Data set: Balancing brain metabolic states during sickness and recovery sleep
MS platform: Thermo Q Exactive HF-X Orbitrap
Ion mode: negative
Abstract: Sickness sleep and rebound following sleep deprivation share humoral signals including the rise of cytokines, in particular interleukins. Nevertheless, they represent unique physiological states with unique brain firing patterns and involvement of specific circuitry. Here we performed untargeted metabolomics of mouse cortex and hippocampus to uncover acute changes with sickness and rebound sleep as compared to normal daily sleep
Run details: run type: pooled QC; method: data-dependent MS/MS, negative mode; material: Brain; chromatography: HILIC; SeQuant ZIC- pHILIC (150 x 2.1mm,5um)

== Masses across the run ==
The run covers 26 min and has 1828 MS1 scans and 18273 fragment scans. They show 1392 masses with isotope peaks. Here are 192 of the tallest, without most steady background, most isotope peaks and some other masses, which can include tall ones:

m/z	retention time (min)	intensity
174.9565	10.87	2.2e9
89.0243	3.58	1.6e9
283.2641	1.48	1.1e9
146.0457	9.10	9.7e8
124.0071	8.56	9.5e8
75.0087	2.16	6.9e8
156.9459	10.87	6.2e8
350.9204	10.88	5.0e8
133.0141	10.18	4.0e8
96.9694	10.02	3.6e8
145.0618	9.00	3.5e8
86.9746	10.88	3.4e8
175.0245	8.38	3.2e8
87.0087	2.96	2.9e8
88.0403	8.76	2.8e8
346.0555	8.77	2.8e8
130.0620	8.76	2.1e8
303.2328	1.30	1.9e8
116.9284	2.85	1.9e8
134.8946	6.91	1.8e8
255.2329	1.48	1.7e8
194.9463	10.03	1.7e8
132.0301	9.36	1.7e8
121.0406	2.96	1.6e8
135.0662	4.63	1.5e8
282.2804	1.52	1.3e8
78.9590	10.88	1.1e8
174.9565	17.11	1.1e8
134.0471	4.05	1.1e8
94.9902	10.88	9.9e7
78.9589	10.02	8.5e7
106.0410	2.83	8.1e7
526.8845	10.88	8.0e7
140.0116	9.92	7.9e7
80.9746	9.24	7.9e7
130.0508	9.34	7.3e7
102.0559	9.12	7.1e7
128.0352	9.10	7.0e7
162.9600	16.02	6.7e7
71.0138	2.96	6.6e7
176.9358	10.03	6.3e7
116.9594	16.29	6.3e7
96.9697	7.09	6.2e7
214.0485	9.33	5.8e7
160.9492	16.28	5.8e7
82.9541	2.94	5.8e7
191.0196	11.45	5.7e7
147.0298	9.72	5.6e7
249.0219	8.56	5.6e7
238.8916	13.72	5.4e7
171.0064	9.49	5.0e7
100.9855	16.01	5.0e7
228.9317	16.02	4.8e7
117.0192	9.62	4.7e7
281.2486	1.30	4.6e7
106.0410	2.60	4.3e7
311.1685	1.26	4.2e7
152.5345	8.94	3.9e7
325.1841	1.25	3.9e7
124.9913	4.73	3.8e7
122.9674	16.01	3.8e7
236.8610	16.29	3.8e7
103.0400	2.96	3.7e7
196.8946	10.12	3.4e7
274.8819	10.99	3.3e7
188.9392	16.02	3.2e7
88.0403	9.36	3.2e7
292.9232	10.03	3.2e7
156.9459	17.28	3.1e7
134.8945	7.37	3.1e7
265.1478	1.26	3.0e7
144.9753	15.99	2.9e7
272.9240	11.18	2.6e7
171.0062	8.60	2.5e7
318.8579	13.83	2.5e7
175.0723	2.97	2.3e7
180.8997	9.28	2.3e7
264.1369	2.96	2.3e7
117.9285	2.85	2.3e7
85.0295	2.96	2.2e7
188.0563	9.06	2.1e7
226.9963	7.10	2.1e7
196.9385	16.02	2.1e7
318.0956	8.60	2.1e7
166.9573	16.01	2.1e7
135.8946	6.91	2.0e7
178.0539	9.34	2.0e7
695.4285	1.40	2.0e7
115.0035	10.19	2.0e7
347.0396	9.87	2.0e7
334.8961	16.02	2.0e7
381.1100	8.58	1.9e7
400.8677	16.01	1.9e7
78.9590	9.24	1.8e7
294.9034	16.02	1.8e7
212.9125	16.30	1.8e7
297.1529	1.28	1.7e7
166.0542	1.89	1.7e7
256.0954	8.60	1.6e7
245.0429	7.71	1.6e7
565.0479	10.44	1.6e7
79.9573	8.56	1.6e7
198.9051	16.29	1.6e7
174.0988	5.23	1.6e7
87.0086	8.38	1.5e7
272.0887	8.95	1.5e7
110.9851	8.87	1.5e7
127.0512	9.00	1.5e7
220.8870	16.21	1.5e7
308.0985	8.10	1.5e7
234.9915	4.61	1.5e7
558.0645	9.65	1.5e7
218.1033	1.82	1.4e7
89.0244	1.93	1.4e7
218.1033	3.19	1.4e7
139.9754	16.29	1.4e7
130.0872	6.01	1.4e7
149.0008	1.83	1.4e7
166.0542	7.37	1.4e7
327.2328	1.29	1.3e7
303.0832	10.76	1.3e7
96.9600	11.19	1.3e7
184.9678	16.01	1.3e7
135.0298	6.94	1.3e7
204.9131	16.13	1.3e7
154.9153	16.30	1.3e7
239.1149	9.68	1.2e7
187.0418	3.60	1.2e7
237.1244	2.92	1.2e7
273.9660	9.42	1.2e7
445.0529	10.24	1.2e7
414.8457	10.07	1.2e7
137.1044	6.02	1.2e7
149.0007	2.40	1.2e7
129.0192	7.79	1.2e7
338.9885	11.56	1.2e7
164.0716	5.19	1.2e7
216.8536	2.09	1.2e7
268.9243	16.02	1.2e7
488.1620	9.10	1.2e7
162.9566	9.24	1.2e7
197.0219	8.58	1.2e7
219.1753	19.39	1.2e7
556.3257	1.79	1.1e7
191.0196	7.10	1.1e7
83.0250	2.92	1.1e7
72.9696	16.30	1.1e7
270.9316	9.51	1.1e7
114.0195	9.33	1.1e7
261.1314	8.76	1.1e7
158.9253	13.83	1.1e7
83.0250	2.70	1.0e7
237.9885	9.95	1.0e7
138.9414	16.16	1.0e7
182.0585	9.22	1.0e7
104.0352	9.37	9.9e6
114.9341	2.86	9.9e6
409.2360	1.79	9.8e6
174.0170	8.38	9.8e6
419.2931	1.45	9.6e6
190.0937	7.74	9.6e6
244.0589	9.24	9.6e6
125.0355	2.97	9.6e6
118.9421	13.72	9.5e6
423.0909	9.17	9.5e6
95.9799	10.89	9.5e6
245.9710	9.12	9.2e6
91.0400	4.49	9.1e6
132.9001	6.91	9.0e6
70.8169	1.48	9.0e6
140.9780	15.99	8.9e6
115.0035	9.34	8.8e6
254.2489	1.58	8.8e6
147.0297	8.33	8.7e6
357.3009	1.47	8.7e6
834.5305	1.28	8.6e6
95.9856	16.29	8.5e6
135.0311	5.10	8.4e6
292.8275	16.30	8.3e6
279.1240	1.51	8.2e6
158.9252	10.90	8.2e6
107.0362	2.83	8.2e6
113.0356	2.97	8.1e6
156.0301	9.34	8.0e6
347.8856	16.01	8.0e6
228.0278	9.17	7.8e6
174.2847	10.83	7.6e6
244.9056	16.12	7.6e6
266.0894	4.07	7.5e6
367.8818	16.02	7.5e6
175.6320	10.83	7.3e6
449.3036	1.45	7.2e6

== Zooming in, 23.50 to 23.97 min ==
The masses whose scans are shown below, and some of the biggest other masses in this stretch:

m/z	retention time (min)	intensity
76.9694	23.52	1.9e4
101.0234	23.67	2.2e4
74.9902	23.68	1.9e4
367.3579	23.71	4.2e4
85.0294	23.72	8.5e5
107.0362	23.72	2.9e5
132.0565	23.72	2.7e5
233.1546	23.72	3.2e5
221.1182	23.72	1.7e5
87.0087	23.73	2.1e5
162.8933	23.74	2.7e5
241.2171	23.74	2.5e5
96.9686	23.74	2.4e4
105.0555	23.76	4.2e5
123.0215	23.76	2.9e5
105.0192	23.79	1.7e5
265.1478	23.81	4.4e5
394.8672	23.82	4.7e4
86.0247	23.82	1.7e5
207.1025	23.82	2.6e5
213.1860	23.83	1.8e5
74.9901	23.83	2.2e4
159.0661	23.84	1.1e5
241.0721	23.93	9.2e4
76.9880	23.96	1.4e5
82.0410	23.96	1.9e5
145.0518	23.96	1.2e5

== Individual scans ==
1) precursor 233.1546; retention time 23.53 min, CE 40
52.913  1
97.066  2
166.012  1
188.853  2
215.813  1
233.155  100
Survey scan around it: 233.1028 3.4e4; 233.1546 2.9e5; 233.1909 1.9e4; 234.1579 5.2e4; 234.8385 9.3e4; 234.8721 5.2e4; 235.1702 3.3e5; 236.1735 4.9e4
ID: Composition C15H21O2-; not identified further.

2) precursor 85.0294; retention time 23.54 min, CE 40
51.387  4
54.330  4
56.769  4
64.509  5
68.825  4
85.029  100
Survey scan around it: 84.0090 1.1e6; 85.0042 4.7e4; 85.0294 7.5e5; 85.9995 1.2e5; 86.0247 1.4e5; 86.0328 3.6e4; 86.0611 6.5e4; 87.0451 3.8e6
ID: Composition C4H5O2-; not identified further. Possibly formed in the source.

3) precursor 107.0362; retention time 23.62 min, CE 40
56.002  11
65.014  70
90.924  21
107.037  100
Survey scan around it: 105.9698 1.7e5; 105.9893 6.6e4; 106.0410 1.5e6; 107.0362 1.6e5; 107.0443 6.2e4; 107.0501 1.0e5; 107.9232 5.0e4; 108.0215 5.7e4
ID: Ion C4H3N4-, likely [M-H]- of C4H4N4; structure open. Confidence 0.98.

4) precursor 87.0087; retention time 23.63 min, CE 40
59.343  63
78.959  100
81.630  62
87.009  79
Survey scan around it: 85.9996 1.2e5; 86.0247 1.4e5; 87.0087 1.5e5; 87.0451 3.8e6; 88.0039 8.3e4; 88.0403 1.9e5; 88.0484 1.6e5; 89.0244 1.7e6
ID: Composition C3H3O3-; not identified further. This ion alone may not settle the call. The spectrum may be mixed.

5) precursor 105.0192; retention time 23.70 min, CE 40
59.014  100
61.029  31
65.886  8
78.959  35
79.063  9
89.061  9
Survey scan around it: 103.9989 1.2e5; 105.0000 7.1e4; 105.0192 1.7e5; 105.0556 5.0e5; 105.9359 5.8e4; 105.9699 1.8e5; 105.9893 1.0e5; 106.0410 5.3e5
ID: Composition C3H5O4-; not identified further. Confidence 1.00.

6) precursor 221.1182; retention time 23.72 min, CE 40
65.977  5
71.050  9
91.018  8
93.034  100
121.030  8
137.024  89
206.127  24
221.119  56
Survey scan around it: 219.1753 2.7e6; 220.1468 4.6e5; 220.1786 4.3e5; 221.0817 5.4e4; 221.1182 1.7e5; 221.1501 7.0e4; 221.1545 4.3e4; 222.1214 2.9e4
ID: Fragment formulas: 137.024 C7H5O3-, 121.030 C7H5O2-, 93.034 C6H5O-, 71.050 C4H7O-. [M-H]- of C13H18O3; a weak lead is Hexyl salicylate, CCCCCCOC(=O)c1ccccc1O or something close to it. Confidence 0.51. Class: Benzene and substituted derivatives. The spectrum may be mixed.
Chance of each structure for C13H18O3 [M-H]-: Hexyl salicylate, CCCCCCOC(=O)c1ccccc1O, p=0.41; none of these, p=0.59

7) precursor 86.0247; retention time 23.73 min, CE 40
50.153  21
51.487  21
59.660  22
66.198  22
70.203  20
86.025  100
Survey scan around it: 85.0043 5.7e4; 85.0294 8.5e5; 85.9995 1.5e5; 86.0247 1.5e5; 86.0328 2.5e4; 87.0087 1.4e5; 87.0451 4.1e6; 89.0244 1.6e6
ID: Best ion formula, uncertain: C3H4NO2-. This ion alone may not settle the call. The spectrum may be mixed.

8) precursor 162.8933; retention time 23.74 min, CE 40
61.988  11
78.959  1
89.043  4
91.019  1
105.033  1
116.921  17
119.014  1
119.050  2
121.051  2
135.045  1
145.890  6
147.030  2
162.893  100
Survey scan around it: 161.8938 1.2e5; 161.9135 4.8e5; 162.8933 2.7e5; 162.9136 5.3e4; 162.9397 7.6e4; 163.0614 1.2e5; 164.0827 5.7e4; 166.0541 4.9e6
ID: Unassigned. The spectrum may be mixed.

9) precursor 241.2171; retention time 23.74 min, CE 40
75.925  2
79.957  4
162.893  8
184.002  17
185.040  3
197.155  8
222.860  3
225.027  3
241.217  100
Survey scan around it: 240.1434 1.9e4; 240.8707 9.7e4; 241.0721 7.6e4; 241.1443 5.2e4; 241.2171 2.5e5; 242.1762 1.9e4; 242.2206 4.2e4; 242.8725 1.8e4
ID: Ion C15H29O2-, likely [M-H]- of C15H30O2; structure open.

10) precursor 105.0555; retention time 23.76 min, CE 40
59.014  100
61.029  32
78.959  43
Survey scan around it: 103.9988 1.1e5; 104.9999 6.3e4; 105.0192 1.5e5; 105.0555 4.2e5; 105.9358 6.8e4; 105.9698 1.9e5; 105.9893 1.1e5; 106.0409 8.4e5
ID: [M-H]- of C4H10O3; a weak lead is Diethylene glycol, OCCOCCO or something close to it. Confidence 0.51. Class: Organooxygen compounds.
Chance of each structure for C4H10O3 [M-H]-: Diethylene glycol, OCCOCCO, p=0.47; none of these, p=0.53

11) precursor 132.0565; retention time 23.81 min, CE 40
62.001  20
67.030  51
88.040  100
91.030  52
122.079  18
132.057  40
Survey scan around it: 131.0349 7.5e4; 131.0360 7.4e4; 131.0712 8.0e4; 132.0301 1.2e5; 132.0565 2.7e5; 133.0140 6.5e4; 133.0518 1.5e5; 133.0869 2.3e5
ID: Ion C7H6N3-, likely [M-H]- of C7H7N3; structure open.

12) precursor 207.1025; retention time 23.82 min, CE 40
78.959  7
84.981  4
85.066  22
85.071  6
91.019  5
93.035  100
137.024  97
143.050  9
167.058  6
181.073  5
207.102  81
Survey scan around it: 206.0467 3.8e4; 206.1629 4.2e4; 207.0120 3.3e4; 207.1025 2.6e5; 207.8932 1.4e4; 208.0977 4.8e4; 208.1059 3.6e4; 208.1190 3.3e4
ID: Ion C12H15O3-, likely [M-H]- of C12H16O3; structure open. Confidence 1.00. Class: Benzene and substituted derivatives.
Chance of each structure for C12H16O3 [M-H]-: Isoamyl salicylate, CC(C)CCOC(=O)c1ccccc1O, p=0.35; Amyl salicylate, CCCCCOC(=O)c1ccccc1O, p=0.21; 2-methylbutyl 2-hydroxybenzoate, CCC(C)COC(=O)c1ccccc1O, p=0.04; none of these, p=0.40

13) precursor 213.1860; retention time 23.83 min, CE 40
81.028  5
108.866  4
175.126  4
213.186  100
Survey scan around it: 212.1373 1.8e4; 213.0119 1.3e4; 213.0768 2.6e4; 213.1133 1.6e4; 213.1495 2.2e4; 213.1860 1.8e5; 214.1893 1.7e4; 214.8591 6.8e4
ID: Composition C13H25O2-; not identified further.

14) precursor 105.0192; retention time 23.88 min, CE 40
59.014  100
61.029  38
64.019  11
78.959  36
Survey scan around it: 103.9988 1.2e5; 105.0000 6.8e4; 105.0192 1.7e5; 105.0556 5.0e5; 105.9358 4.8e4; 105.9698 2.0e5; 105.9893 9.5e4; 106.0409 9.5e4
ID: Composition C3H5O4-; not identified further. Confidence 1.00.

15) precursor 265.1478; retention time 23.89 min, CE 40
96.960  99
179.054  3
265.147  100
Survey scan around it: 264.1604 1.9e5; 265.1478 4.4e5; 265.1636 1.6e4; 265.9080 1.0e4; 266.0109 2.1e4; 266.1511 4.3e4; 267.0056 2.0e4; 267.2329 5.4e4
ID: Ion C12H25O4S-, likely [M-H]- of C12H26O4S; structure open. Confidence 0.85. Class: Organic sulfuric acids and derivatives.

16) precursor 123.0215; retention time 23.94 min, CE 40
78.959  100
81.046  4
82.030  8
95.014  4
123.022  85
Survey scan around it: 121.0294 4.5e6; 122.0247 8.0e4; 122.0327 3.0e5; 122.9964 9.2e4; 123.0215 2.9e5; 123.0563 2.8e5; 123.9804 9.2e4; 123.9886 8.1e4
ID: Ion C3H8O3P-, likely [M-H]- of C3H9O3P; structure open. Confidence 0.97. Class: Organic phosphonic acids and derivatives.
Chance of each structure for C3H9O3P [M-H]-: propylphosphonic acid, CCCP(=O)(O)O, p=0.28; propan-2-ylphosphonic acid, CC(C)P(=O)(O)O, p=0.09; none of these, p=0.63

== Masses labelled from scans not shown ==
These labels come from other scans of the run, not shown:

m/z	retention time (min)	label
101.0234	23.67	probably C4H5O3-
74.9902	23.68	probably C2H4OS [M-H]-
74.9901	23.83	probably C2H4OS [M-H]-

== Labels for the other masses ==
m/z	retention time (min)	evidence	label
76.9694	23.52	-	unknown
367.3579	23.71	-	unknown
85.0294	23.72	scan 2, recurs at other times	probably C4H5O2- (perhaps background, or a peak's tail)
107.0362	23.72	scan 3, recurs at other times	probably C4H4N4 [M-H]- (perhaps background, or a peak's tail)
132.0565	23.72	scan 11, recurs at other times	probably C7H7N3 [M-H]- (perhaps background, or a peak's tail)
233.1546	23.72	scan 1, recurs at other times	probably C15H21O2- (perhaps background, or a peak's tail)
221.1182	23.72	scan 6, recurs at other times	tentatively Hexyl salicylate or an isomer, C13H18O3 [M-H]- (the spectrum may be mixed) (perhaps background, or a peak's tail)
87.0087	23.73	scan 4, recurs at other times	probably C3H3O3- (the spectrum may be mixed) (perhaps background, or a peak's tail)
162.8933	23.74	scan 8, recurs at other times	unknown (perhaps background, or a peak's tail)
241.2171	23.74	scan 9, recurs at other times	probably C15H30O2 [M-H]- (perhaps background, or a peak's tail)
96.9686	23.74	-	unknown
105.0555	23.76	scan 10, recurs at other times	tentatively Diethylene glycol or an isomer, C4H10O3 [M-H]-, usually a lab contaminant (perhaps background, or a peak's tail)
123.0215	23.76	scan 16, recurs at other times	probably C3H9O3P [M-H]- (perhaps background, or a peak's tail)
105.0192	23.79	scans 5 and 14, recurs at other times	C3H5O4- (perhaps background, or a peak's tail)
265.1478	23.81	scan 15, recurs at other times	probably C12H26O4S [M-H]- (perhaps background, or a peak's tail)
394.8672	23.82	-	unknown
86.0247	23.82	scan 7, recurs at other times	tentatively C3H4NO2- (the spectrum may be mixed) (perhaps background, or a peak's tail)
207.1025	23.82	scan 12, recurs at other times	probably C12H16O3 [M-H]- (perhaps background, or a peak's tail)
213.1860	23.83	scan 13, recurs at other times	probably C13H25O2- (perhaps background, or a peak's tail)
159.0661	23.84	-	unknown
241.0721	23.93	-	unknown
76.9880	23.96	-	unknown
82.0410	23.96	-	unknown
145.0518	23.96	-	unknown